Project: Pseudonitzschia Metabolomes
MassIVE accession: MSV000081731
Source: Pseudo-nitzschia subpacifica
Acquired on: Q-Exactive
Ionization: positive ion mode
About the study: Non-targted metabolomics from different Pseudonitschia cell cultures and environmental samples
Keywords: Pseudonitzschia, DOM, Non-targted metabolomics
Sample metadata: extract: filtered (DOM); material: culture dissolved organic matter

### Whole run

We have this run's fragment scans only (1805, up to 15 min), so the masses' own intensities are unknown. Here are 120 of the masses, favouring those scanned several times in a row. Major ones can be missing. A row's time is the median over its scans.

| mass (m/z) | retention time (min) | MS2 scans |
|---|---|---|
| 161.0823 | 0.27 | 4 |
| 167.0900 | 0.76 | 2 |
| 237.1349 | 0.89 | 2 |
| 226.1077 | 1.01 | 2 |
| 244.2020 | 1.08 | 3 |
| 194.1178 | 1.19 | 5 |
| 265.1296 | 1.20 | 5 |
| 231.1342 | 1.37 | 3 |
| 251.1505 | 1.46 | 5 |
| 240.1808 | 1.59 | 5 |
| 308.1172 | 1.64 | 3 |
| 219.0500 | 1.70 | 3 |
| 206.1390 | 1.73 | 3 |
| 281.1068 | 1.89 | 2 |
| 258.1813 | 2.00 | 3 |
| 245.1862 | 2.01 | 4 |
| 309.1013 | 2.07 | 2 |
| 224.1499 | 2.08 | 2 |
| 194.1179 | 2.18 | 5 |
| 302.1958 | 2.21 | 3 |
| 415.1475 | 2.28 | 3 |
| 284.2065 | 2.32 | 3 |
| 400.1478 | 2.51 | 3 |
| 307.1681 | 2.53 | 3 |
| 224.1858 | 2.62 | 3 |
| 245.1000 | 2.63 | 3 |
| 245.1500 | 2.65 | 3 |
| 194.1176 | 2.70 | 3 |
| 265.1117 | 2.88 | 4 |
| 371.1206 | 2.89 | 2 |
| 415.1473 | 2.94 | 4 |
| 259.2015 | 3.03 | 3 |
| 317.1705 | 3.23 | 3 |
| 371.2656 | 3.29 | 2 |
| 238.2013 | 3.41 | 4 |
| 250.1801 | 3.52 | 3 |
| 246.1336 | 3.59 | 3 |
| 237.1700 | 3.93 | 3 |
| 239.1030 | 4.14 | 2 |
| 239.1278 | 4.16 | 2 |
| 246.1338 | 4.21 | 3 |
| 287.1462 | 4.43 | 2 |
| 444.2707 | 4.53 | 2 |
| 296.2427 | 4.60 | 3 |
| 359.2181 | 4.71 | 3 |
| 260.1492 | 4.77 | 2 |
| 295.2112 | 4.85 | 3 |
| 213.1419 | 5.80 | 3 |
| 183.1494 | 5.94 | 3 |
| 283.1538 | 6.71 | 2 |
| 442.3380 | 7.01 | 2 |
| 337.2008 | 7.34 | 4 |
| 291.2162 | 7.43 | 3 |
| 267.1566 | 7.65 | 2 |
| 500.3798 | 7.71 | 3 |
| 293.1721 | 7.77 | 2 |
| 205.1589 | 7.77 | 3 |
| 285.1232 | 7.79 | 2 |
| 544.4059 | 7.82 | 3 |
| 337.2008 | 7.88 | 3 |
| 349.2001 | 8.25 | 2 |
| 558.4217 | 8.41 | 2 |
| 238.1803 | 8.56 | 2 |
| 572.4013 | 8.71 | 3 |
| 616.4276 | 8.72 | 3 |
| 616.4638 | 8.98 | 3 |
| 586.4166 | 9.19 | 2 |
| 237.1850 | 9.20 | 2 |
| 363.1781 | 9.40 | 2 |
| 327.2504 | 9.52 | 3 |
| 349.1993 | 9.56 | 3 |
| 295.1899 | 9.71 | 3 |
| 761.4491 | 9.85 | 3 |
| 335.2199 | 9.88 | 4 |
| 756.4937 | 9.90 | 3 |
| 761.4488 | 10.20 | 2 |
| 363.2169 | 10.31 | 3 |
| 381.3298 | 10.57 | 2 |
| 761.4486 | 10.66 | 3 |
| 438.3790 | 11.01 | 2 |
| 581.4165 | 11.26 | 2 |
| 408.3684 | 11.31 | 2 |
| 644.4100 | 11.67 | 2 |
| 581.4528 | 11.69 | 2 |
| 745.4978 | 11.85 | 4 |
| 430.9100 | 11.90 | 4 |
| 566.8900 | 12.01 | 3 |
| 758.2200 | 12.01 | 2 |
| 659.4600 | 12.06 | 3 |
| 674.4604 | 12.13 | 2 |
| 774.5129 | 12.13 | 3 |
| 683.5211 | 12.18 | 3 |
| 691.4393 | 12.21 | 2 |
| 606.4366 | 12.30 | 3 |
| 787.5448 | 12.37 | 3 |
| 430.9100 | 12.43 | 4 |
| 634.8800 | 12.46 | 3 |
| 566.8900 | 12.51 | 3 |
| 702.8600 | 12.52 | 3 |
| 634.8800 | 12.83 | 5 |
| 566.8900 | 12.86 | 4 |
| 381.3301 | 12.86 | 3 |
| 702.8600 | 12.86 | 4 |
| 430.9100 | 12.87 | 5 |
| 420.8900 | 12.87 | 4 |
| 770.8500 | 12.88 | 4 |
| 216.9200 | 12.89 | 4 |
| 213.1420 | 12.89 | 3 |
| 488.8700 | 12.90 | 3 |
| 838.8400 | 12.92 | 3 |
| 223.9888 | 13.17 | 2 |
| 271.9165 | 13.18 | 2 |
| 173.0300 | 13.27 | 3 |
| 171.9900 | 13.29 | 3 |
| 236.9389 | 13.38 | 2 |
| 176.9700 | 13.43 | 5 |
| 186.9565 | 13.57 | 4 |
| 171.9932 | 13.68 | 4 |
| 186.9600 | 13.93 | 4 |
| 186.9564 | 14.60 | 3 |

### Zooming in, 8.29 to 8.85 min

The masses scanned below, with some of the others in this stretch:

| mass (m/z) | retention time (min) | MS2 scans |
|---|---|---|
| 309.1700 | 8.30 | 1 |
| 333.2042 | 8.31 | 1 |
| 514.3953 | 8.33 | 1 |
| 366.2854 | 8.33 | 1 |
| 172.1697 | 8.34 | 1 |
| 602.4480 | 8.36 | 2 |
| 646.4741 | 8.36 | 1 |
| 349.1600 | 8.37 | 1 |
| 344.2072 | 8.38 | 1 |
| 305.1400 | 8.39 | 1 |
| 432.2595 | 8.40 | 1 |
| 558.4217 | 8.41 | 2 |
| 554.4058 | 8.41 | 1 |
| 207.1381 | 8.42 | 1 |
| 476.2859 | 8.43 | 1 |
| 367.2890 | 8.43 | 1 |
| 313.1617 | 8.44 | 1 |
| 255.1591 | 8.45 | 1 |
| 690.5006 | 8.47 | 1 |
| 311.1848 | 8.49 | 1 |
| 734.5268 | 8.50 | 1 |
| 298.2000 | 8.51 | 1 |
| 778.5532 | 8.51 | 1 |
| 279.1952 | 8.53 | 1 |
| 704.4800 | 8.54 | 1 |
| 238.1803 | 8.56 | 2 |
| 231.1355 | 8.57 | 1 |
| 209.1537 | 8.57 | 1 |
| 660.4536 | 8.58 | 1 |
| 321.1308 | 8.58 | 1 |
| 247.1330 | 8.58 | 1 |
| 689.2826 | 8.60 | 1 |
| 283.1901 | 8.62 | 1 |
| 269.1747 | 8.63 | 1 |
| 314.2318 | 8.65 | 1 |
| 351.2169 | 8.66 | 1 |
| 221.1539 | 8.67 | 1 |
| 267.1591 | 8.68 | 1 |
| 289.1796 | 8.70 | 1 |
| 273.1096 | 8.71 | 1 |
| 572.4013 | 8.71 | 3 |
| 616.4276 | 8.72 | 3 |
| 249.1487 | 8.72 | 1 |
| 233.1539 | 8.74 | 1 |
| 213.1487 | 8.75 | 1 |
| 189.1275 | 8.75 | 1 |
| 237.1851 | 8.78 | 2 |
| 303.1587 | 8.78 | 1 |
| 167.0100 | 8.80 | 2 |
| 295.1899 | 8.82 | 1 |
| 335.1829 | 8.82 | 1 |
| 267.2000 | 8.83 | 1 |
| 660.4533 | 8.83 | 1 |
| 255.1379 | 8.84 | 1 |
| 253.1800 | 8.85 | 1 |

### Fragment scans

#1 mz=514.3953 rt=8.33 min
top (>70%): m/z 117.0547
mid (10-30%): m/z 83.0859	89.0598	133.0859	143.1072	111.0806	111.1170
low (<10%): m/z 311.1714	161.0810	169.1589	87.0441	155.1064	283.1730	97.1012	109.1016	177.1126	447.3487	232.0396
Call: Best ion formula, uncertain: C25H56NO9+. Estimated probability 0.53.
Peak formulas, by exact mass: 169.1589: C11H21O+ | 161.0810: C7H13O4+ | 155.1064: C9H15O2+ | 143.1072: C8H15O2+ | 133.0859: C6H13O3+ | 117.0547: C5H9O3+ | 111.1170: C8H15+ | 111.0806: C7H11O+ | 89.0598: C4H9O2+ | 87.0441: C4H7O2+ | 83.0859: C6H11+
Possible structures for C25H52O9 [M+NH4]+ (probability): 0.17 CCCCCCCCCOCCOCCOCCOCCOCCOCCOCCOCCO | 0.83 other

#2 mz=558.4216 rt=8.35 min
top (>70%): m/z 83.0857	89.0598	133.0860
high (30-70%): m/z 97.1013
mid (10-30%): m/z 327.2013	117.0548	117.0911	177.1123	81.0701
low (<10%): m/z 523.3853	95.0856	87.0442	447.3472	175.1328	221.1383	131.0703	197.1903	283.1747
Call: Likely formula C27H56O10 ([M+NH4]+, ion C27H60NO10+). Estimated probability 0.92. Class: Organooxygen compounds.
Peak formulas, by exact mass: 523.3853: C27H55O9+ loss of H2O + NH3 | 327.2013: C14H31O8+ | 283.1747: C12H27O7+ | 221.1383: C10H21O5+ | 197.1903: C13H25O+ | 177.1123: C8H17O4+ | 175.1328: C9H19O3+ | 133.0860: C6H13O3+ | 131.0703: C6H11O3+ | 117.0911: C6H13O2+ | 117.0548: C5H9O3+ | 97.1013: C7H13+ | 95.0856: C7H11+ | 89.0598: C4H9O2+ | 87.0442: C4H7O2+ | 83.0857: C6H11+ | 81.0701: C6H9+
Possible structures for C27H56O10 [M+NH4]+ (probability): 0.09 OCCCCCCCCCCCOCCOCCOCCOCCOCCOCCOCCOCCO (in silico) | 0.06 CCCCCCCCCC(O)COCCOCCOCCOCCOCCOCCOCCOCCO | 0.85 other

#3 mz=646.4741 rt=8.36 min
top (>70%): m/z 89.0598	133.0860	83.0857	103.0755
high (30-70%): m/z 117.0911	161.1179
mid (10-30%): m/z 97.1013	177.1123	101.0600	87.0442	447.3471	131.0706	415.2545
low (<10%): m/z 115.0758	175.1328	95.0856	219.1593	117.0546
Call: [M+NH4]+ of C31H64O12; a weak lead is CCCCCCCCCOCCOCCOCCOCCOCCOCCOCCOCCOCCOCCOCCO or something close to it. Estimated probability 0.51.
Peak formulas, by exact mass: 415.2545: C18H39O10+ | 219.1593: C11H23O4+ | 177.1123: C8H17O4+ | 175.1328: C9H19O3+ | 161.1179: C8H17O3+ | 133.0860: C6H13O3+ | 131.0706: C6H11O3+ | 117.0911: C6H13O2+ | 117.0546: C5H9O3+ | 115.0758: C6H11O2+ | 103.0755: C5H11O2+ | 101.0600: C5H9O2+ | 97.1013: C7H13+ | 95.0856: C7H11+ | 89.0598: C4H9O2+ | 87.0442: C4H7O2+ | 83.0857: C6H11+

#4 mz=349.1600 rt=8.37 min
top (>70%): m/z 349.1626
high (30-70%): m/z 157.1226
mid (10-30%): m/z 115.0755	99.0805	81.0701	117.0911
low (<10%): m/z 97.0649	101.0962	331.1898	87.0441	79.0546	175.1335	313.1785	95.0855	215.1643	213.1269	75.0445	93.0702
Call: Best ion formula, uncertain: C14H25N2O8+. This spectrum alone may not be enough to confirm it. Estimated probability 0.50.
Peak formulas, by exact mass: 349.1626: C14H25N2O8+ (precursor) | 157.1226: C9H17O2+ loss of C5H8N2O6 | 117.0911: C6H13O2+ | 115.0755: C6H11O2+ | 101.0962: C6H13O+ | 99.0805: C6H11O+ | 97.0649: C6H9O+ | 87.0441: C4H7O2+ | 81.0701: C6H9+

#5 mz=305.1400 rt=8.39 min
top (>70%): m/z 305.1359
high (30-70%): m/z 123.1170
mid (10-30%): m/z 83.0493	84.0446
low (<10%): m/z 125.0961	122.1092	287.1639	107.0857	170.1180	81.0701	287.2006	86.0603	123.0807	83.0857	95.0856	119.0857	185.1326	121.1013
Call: Ranked ion formulas (unconfirmed): C18H17N4O+ 0.79. The first would be C18H16N4O as [M+H]+. If C18H17N4O+: assigned ions: 123.0807 C8H11O+, 119.0857 C9H11+, 107.0857 C8H11+, 95.0856 C7H11+, 86.0603 C4H8NO+, 84.0446 C4H6NO+, 83.0857 C6H11+, 83.0493 C5H7O+, 81.0701 C6H9+.

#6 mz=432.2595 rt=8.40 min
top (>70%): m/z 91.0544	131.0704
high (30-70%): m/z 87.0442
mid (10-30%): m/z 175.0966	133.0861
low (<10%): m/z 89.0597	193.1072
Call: Tentatively COC(=O)CCOCCOCCOCCOCCOCCOCc1ccccc1 (C21H34O8, [M+NH4]+). Estimated probability 0.62. Class: Benzene and substituted derivatives.
Peak formulas, by exact mass: 175.0966: C8H15O4+ | 133.0861: C6H13O3+ | 131.0704: C6H11O3+ | 91.0544: C7H7+ | 89.0597: C4H9O2+ | 87.0442: C4H7O2+
Possible structures for C21H34O8 [M+NH4]+ (probability): 0.62 COC(=O)CCOCCOCCOCCOCCOCCOCc1ccccc1 | 0.06 CC(=O)OCCOCCOCCOCCOCCOCCOCc1ccccc1 | 0.32 other

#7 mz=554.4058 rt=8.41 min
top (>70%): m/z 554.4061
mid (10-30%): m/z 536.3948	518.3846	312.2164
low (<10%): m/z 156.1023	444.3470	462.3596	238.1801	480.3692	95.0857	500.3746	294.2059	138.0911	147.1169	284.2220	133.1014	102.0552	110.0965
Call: Likely formula C31H55NO7 ([M+H]+, ion C31H56NO7+). Estimated probability 0.89.
Peak formulas, by exact mass: 554.4061: C31H56NO7+ (precursor) | 536.3948: C31H54NO6+ loss of H2O | 518.3846: C31H52NO5+ loss of 2 H2O | 500.3746: C31H50NO4+ loss of 3 H2O | 480.3692: C28H50NO5+ loss of C3H6O2 | 462.3596: C28H48NO4+ loss of C3H8O3 | 444.3470: C28H46NO3+ | 312.2164: C17H30NO4+ | 294.2059: C17H28NO3+ | 284.2220: C16H30NO3+ | 238.1801: C14H24NO2+ | 156.1023: C8H14NO2+ | 147.1169: C11H15+ | 138.0911: C8H12NO+ | 133.1014: C10H13+ | 110.0965: C7H12N+ | 102.0552: C4H8NO2+ | 95.0857: C7H11+

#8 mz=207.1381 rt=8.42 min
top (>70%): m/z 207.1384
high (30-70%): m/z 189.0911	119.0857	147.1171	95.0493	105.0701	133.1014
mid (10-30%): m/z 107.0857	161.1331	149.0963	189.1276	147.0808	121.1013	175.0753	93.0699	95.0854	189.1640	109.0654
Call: Ion formula C13H19O2+; adduct and structure open. Estimated probability 0.99.
Peak formulas, by exact mass: 207.1384: C13H19O2+ (precursor) | 189.1276: C13H17O+ loss of H2O | 161.1331: C12H17+ loss of CH2O2 | 149.0963: C10H13O+ loss of C3H6O | 147.1171: C11H15+ loss of C2H4O2 | 147.0808: C10H11O+ loss of C3H8O | 133.1014: C10H13+ loss of C3H6O2 | 121.1013: C9H13+ loss of C4H6O2 | 119.0857: C9H11+ loss of C4H8O2 | 109.0654: C7H9O+ loss of C6H10O | 107.0857: C8H11+ loss of C5H8O2 | 105.0701: C8H9+ loss of C5H10O2 | 95.0854: C7H11+ loss of C6H8O2 | 95.0493: C6H7O+ loss of C7H12O | 93.0699: C7H9+ loss of C6H10O2

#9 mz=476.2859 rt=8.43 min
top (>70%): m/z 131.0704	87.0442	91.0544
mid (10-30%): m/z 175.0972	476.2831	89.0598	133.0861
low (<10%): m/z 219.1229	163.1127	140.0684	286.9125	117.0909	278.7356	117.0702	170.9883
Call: Formula only (level 4): ion C23H42NO9+; adduct uncertain.
Peak formulas, by exact mass: 476.2831: C23H42NO9+ (precursor) | 219.1229: C10H19O5+ | 175.0972: C8H15O4+ | 133.0861: C6H13O3+ | 131.0704: C6H11O3+ | 91.0544: C7H7+ | 89.0598: C4H9O2+ | 87.0442: C4H7O2+

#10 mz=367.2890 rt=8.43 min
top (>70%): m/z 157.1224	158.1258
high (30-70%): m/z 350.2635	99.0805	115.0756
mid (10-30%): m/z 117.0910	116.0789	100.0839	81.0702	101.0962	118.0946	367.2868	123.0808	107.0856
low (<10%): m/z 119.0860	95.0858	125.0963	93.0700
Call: Best ion formula, uncertain: C18H40NO6+. What was isolated is the M+1 isotope of that ion. Estimated probability 0.65.

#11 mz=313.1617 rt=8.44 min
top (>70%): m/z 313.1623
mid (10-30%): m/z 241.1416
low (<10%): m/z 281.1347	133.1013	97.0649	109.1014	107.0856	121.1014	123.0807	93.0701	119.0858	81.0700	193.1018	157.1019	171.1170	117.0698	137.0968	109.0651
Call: Mass differences fit CH4O to 281.1347. Low-mass fragments fit 171.1170 C13H15+, 157.1019 C12H13+, 137.0968 C9H13O+, 133.1013 C10H13+, 123.0807 C8H11O+, 121.1014 C9H13+, 119.0858 C9H11+, 117.0698 C9H9+, 109.1014 C8H13+, 109.0651 C7H9O+, 107.0856 C8H11+, 97.0649 C6H9O+, 93.0701 C7H9+, 81.0700 C6H9+.

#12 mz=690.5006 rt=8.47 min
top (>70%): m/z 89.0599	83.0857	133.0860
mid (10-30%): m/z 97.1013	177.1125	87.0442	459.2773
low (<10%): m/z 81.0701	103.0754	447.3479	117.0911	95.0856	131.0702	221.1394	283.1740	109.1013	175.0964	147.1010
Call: Likely formula C33H68O13 ([M+NH4]+, ion C33H72NO13+). Estimated probability 0.93. Class: Organooxygen compounds.
Peak formulas, by exact mass: 221.1394: C10H21O5+ | 177.1125: C8H17O4+ | 133.0860: C6H13O3+ | 131.0702: C6H11O3+ | 117.0911: C6H13O2+ | 103.0754: C5H11O2+ | 97.1013: C7H13+ | 95.0856: C7H11+ | 89.0599: C4H9O2+ | 87.0442: C4H7O2+ | 83.0857: C6H11+ | 81.0701: C6H9+
Possible structures for C33H68O13 [M+NH4]+ (probability): 0.11 OCCCCCCCCCCCOCCOCCOCCOCCOCCOCCOCCOCCOCCOCCOCCO (in silico) | 0.89 other

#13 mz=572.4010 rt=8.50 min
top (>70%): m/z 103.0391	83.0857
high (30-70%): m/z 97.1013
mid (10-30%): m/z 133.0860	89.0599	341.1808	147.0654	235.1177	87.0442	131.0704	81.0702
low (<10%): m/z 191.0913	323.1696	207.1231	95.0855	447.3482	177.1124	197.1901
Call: Likely formula C27H54O11 ([M+NH4]+, ion C27H58NO11+). A better scan would help confirm this. Estimated probability 0.74.
Peak formulas, by exact mass: 341.1808: C14H29O9+ | 235.1177: C10H19O6+ | 207.1231: C9H19O5+ | 197.1901: C13H25O+ | 191.0913: C8H15O5+ | 177.1124: C8H17O4+ | 147.0654: C6H11O4+ | 133.0860: C6H13O3+ | 131.0704: C6H11O3+ | 103.0391: C4H7O3+ | 97.1013: C7H13+ | 95.0855: C7H11+ | 89.0599: C4H9O2+ | 87.0442: C4H7O2+ | 83.0857: C6H11+ | 81.0702: C6H9+

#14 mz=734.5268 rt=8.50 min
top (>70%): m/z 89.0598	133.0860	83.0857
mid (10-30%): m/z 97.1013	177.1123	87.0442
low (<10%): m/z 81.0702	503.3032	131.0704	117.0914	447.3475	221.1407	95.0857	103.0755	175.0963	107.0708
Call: Likely formula C35H72O14 ([M+NH4]+, ion C35H76NO14+). Estimated probability 0.88.
Peak formulas, by exact mass: 177.1123: C8H17O4+ | 133.0860: C6H13O3+ | 131.0704: C6H11O3+ | 117.0914: C6H13O2+ | 97.1013: C7H13+ | 89.0598: C4H9O2+ | 87.0442: C4H7O2+ | 83.0857: C6H11+ | 81.0702: C6H9+

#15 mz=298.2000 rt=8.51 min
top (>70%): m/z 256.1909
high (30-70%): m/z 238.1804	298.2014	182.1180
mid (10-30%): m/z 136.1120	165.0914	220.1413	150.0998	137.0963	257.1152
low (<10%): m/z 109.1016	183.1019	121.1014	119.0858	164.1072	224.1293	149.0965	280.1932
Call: Best ion formula, uncertain: C16H28NO4+. Estimated probability 0.81.
Peak formulas, by exact mass: 298.2014: C16H28NO4+ (precursor) | 256.1909: C14H26NO3+ loss of C2H2O | 238.1804: C14H24NO2+ loss of C2H4O2 | 224.1293: C12H18NO3+ loss of C4H10O | 183.1019: C10H15O3+ loss of C6H13NO | 182.1180: C10H16NO2+ loss of C6H12O2 | 165.0914: C10H13O2+ loss of C6H15NO2 | 164.1072: C10H14NO+ loss of C6H14O3 | 149.0965: C10H13O+ loss of C6H15NO3 | 137.0963: C9H13O+ loss of C7H15NO3 | 136.1120: C9H14N+ loss of C7H14O4 | 121.1014: C9H13+ loss of C7H15NO4 | 119.0858: C9H11+ loss of C7H17NO4 | 109.1016: C8H13+ loss of C8H15NO4

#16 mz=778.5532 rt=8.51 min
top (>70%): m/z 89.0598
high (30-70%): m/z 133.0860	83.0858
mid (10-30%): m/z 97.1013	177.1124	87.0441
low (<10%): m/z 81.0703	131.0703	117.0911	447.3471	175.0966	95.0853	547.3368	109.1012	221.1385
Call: Likely formula C37H76O15 ([M+NH4]+, ion C37H80NO15+). Estimated probability 0.75.
Peak formulas, by exact mass: 177.1124: C8H17O4+ | 175.0966: C8H15O4+ | 133.0860: C6H13O3+ | 131.0703: C6H11O3+ | 117.0911: C6H13O2+ | 97.1013: C7H13+ | 89.0598: C4H9O2+ | 87.0441: C4H7O2+ | 83.0858: C6H11+ | 81.0703: C6H9+
Possible structures for C37H76O15 [M+NH4]+ (probability): 0.38 CCCCCCCCCOCCOCCOCCOCCOCCOCCOCCOCCOCCOCCOCCOCCOCCOCCO | 0.62 other

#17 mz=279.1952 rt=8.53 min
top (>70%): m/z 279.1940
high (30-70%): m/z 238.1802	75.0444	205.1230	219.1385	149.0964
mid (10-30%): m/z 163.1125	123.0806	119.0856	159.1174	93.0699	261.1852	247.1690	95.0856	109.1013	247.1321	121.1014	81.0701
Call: Mass differences fit H2O to 261.1852, CH4O to 247.1690. Low-mass fragments fit 163.1125 C11H15O+, 159.1174 C12H15+, 149.0964 C10H13O+, 123.0806 C8H11O+, 121.1014 C9H13+, 119.0856 C9H11+, 109.1013 C8H13+, 95.0856 C7H11+, 93.0699 C7H9+, 81.0701 C6H9+, 75.0444 C3H7O2+.

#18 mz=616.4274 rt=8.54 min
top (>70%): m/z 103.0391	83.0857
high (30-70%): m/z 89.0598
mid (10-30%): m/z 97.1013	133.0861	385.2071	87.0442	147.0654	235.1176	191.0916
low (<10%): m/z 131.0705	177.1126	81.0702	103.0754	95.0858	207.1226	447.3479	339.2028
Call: Likely formula C29H58O12 ([M+NH4]+, ion C29H62NO12+). Estimated probability 0.99. Class: Carboxylic acids and derivatives.
Peak formulas, by exact mass: 385.2071: C16H33O10+ | 339.2028: C15H31O8+ | 235.1176: C10H19O6+ | 207.1226: C9H19O5+ | 191.0916: C8H15O5+ | 177.1126: C8H17O4+ | 147.0654: C6H11O4+ | 133.0861: C6H13O3+ | 131.0705: C6H11O3+ | 103.0754: C5H11O2+ | 103.0391: C4H7O3+ | 97.1013: C7H13+ | 95.0858: C7H11+ | 89.0598: C4H9O2+ | 87.0442: C4H7O2+ | 83.0857: C6H11+ | 81.0702: C6H9+

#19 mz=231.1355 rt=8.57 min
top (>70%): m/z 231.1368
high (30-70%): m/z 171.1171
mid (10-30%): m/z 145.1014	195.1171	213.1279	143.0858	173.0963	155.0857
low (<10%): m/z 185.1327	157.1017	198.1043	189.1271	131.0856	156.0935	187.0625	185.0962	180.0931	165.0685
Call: Ion formula C13H20NaO2+; adduct and structure open. This ion alone may not settle the call. Estimated probability 0.98.
Peak formulas, by exact mass: 231.1368: C13H20NaO2+ (precursor) | 189.1271: C13H17O+ | 171.1171: C13H15+ | 157.1017: C12H13+ | 145.1014: C11H13+ | 143.0858: C11H11+ | 131.0856: C10H11+

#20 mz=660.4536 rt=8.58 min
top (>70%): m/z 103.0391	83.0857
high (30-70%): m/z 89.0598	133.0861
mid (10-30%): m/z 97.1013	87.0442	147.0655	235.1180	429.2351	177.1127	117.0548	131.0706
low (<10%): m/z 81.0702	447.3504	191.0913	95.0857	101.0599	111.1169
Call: Likely formula C31H62O13 ([M+NH4]+, ion C31H66NO13+). Estimated probability 0.97.
Peak formulas, by exact mass: 429.2351: C18H37O11+ | 235.1180: C10H19O6+ | 191.0913: C8H15O5+ | 177.1127: C8H17O4+ | 147.0655: C6H11O4+ | 133.0861: C6H13O3+ | 131.0706: C6H11O3+ | 117.0548: C5H9O3+ | 111.1169: C8H15+ | 103.0391: C4H7O3+ | 101.0599: C5H9O2+ | 97.1013: C7H13+ | 95.0857: C7H11+ | 89.0598: C4H9O2+ | 87.0442: C4H7O2+ | 83.0857: C6H11+ | 81.0702: C6H9+

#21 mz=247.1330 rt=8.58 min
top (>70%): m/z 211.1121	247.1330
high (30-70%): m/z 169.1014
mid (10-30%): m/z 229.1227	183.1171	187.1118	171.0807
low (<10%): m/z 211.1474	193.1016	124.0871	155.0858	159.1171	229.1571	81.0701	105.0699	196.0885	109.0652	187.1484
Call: Level 3: related to the [M+H]+ ion of 14-Hydroxy-Parthenolide, C=C1C(=O)OC2C1CCC(CO)=CCCC1(C)OC21, with -H2O (-18.0106 Da). That gives C15H19O3+. Treat the relationship as a lead only.
Peak formulas, by exact mass: 247.1330: C15H19O3+ (precursor) | 229.1227: C15H17O2+ loss of H2O | 211.1121: C15H15O+ loss of 2 H2O | 193.1016: C15H13+ loss of 3 H2O | 187.1118: C13H15O+ loss of C2H4O2 | 183.1171: C14H15+ loss of CH2O2 + H2O | 171.0807: C12H11O+ loss of C3H8O2 | 169.1014: C13H13+ loss of C2H6O3 | 159.1171: C12H15+ loss of C3H4O3 | 155.0858: C12H11+ loss of C3H8O3 | 105.0699: C8H9+ loss of C7H10O3 | 81.0701: C6H9+ loss of C9H10O3

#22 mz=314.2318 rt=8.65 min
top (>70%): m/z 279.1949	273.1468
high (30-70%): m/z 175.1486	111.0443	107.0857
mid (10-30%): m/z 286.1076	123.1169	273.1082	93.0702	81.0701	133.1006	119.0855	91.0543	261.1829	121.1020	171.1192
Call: Mass differences fit H2O + NH3 to 279.1949. Low-mass fragments fit 123.1169 C9H15+, 111.0443 C6H7O2+, 107.0857 C8H11+, 93.0702 C7H9+, 91.0543 C7H7+, 81.0701 C6H9+. Often a marker: 91.0543 (benzyl or tropylium); isomers are possible.

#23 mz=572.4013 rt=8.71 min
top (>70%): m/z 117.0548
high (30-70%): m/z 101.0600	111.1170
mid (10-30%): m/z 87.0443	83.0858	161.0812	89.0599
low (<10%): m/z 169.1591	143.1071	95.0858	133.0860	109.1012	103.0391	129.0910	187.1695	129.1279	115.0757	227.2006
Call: Likely formula C27H54O11 ([M+NH4]+, ion C27H58NO11+). Estimated probability 0.96. Class: Carboxylic acids and derivatives.
Peak formulas, by exact mass: 187.1695: C11H23O2+ | 169.1591: C11H21O+ | 161.0812: C7H13O4+ | 143.1071: C8H15O2+ | 133.0860: C6H13O3+ | 129.0910: C7H13O2+ | 117.0548: C5H9O3+ | 111.1170: C8H15+ | 109.1012: C8H13+ | 103.0391: C4H7O3+ | 101.0600: C5H9O2+ | 95.0858: C7H11+ | 89.0599: C4H9O2+ | 87.0443: C4H7O2+ | 83.0858: C6H11+
Possible structures for C27H54O11 [M+NH4]+ (probability): 0.31 CCCCCCCCOCCOCCOCCOCCOCCOCCOCCOCCOCC(=O)OC | 0.17 CCCCCCCCOCCOCCOCCOCCOCCOCCOCCOCCOCCC(=O)O | 0.52 other

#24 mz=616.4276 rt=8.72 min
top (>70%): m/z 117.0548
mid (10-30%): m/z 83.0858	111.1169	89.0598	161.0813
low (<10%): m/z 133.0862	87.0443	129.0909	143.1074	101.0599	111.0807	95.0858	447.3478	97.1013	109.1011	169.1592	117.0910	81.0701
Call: Likely formula C29H58O12 ([M+NH4]+, ion C29H62NO12+). Estimated probability 0.93. Class: Carboxylic acids and derivatives.
Peak formulas, by exact mass: 169.1592: C11H21O+ | 161.0813: C7H13O4+ | 143.1074: C8H15O2+ | 133.0862: C6H13O3+ | 129.0909: C7H13O2+ | 117.0548: C5H9O3+ | 111.1169: C8H15+ | 111.0807: C7H11O+ | 109.1011: C8H13+ | 101.0599: C5H9O2+ | 97.1013: C7H13+ | 95.0858: C7H11+ | 89.0598: C4H9O2+ | 87.0443: C4H7O2+ | 83.0858: C6H11+
Possible structures for C29H58O12 [M+NH4]+ (probability): 0.43 CCCCCCCCOCCOCCOCCOCCOCCOCCOCCOCCOCCOCC(=O)OC | 0.57 other

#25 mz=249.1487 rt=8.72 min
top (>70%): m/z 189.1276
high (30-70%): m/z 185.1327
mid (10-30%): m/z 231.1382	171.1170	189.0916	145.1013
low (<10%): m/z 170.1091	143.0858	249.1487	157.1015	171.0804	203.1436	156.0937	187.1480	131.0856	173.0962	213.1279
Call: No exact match. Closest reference: a known compound, CC1C(=O)OC2C1CCC1(C)C(=O)C(=O)C(O)C(C)C21 ([M+H]+ 281.1384), shifted by -31.9898 (-O2). Formula C15H20O3, [M+H]+. The scaffold is a hypothesis.
Peak formulas, by exact mass: 249.1487: C15H21O3+ (precursor) | 231.1382: C15H19O2+ loss of H2O | 213.1279: C15H17O+ loss of 2 H2O | 203.1436: C14H19O+ loss of CH2O2 | 189.1276: C13H17O+ loss of C2H4O2 | 189.0916: C12H13O2+ loss of C3H8O | 185.1327: C14H17+ loss of CH2O2 + H2O | 173.0962: C12H13O+ loss of C3H8O2 | 171.1170: C13H15+ loss of C2H6O3 | 171.0804: C12H11O+ | 157.1015: C12H13+ loss of C3H8O3 | 145.1013: C11H13+ loss of C4H8O3 | 143.0858: C11H11+ loss of C4H10O3 | 131.0856: C10H11+ loss of C5H10O3

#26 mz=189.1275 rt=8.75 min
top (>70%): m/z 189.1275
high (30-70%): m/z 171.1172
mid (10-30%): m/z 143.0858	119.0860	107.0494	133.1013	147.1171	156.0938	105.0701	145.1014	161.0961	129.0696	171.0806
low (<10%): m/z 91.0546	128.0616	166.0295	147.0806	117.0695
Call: Ion formula C13H17O+; adduct and structure open. Estimated probability 1.00.
Peak formulas, by exact mass: 189.1275: C13H17O+ (precursor) | 171.1172: C13H15+ loss of H2O | 161.0961: C11H13O+ loss of C2H4 | 156.0938: C12H12+• | 147.1171: C11H15+ loss of C2H2O | 147.0806: C10H11O+ loss of C3H6 | 145.1014: C11H13+ loss of C2H4O | 143.0858: C11H11+ loss of C2H6O | 133.1013: C10H13+ loss of C3H4O | 129.0696: C10H9+ loss of C3H8O | 128.0616: C10H8+• | 119.0860: C9H11+ loss of C4H6O | 117.0695: C9H9+ loss of C4H8O | 107.0494: C7H7O+ loss of C6H10 | 105.0701: C8H9+ loss of C5H8O | 91.0546: C7H7+ loss of C6H10O

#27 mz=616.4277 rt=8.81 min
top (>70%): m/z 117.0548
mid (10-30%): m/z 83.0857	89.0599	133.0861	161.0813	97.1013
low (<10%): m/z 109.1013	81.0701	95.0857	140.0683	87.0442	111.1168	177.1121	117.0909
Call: Likely formula C29H58O12 ([M+NH4]+, ion C29H62NO12+). Estimated probability 0.94. Class: Carboxylic acids and derivatives.
Peak formulas, by exact mass: 177.1121: C8H17O4+ | 161.0813: C7H13O4+ | 133.0861: C6H13O3+ | 117.0548: C5H9O3+ | 111.1168: C8H15+ | 109.1013: C8H13+ | 97.1013: C7H13+ | 95.0857: C7H11+ | 89.0599: C4H9O2+ | 87.0442: C4H7O2+ | 83.0857: C6H11+ | 81.0701: C6H9+
Possible structures for C29H58O12 [M+NH4]+ (probability): 0.43 CCCCCCCCOCCOCCOCCOCCOCCOCCOCCOCCOCCOCC(=O)OC | 0.57 other

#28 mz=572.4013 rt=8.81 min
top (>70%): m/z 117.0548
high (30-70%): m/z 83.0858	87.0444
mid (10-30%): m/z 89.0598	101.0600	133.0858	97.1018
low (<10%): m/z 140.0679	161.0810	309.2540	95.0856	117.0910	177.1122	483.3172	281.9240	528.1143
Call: Likely formula C27H54O11 ([M+NH4]+, ion C27H58NO11+). Estimated probability 0.98. Class: Carboxylic acids and derivatives.
Peak formulas, by exact mass: 483.3172: C23H47O10+ loss of C4H11NO | 177.1122: C8H17O4+ | 161.0810: C7H13O4+ | 133.0858: C6H13O3+ | 117.0910: C6H13O2+ | 117.0548: C5H9O3+ | 101.0600: C5H9O2+ | 97.1018: C7H13+ | 95.0856: C7H11+ | 89.0598: C4H9O2+ | 87.0444: C4H7O2+ | 83.0858: C6H11+
Possible structures for C27H54O11 [M+NH4]+ (probability): 0.31 CCCCCCCCOCCOCCOCCOCCOCCOCCOCCOCCOCC(=O)OC | 0.17 CCCCCCCCOCCOCCOCCOCCOCCOCCOCCOCCOCCC(=O)O | 0.52 other

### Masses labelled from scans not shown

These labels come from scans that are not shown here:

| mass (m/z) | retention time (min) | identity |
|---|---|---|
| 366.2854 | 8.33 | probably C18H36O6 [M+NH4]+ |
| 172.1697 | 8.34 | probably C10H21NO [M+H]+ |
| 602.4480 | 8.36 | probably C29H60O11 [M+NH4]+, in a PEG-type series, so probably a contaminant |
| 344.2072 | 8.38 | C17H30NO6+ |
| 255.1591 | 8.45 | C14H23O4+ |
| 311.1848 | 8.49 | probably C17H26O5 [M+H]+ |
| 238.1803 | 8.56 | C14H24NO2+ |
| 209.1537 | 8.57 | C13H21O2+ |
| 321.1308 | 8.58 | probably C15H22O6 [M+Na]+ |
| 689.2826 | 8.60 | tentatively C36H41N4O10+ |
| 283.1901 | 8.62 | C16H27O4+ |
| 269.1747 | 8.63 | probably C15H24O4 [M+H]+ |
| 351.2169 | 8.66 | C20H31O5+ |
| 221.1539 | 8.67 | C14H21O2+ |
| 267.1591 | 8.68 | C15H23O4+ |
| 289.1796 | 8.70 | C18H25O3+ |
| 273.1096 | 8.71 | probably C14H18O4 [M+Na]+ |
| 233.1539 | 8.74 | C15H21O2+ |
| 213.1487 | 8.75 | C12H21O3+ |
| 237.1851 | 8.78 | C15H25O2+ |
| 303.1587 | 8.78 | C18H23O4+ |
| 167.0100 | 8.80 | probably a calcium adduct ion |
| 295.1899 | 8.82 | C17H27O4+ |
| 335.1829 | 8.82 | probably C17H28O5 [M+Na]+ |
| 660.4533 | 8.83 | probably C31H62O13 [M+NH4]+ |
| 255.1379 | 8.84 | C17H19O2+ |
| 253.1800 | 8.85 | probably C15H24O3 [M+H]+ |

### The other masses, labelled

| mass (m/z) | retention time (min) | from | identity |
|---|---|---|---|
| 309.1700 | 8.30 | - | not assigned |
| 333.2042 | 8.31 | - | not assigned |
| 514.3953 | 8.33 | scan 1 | tentatively C25H56NO9+, in a PEG-type series, so probably a contaminant |
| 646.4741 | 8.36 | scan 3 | tentatively CCCCCCCCCOCCOCCOCCOCCOCCOCCOCCOCCOCCOCCOCCO or an isomer, C31H64O12 [M+NH4]+, usually a lab contaminant |
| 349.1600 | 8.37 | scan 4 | tentatively C14H25N2O8+ |
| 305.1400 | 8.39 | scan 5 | not assigned |
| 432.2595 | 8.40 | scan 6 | tentatively COC(=O)CCOCCOCCOCCOCCOCCOCc1ccccc1, C21H34O8 [M+NH4]+, usually a lab contaminant |
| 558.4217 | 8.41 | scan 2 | probably C27H56O10 [M+NH4]+, in a PEG-type series, so probably a contaminant |
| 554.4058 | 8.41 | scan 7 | probably C31H55NO7 [M+H]+ |
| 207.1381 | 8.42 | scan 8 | C13H19O2+ |
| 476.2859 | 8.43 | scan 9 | C23H42NO9+ |
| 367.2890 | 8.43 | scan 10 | perhaps an isotope peak of C18H40NO6+ |
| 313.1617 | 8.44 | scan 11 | not assigned |
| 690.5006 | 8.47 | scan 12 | probably C33H68O13 [M+NH4]+, in a PEG-type series, so probably a contaminant |
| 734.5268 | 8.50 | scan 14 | probably C35H72O14 [M+NH4]+, in a PEG-type series, so probably a contaminant |
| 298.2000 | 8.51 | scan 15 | tentatively C16H28NO4+ |
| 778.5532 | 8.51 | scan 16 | probably C37H76O15 [M+NH4]+, in a PEG-type series, so probably a contaminant |
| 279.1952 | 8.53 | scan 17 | not assigned |
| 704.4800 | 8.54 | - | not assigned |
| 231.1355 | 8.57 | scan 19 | probably C13H20NaO2+ |
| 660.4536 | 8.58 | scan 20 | probably C31H62O13 [M+NH4]+ |
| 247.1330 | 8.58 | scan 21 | C15H19O3+ |
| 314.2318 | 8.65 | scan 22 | not assigned |
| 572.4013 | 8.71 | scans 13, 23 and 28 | probably C27H54O11 [M+NH4]+ |
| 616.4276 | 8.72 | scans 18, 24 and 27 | probably C29H58O12 [M+NH4]+ |
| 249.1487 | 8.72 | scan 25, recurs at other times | probably C15H20O3 [M+H]+ (perhaps background, or a peak's tail) |
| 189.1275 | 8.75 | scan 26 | C13H17O+ |
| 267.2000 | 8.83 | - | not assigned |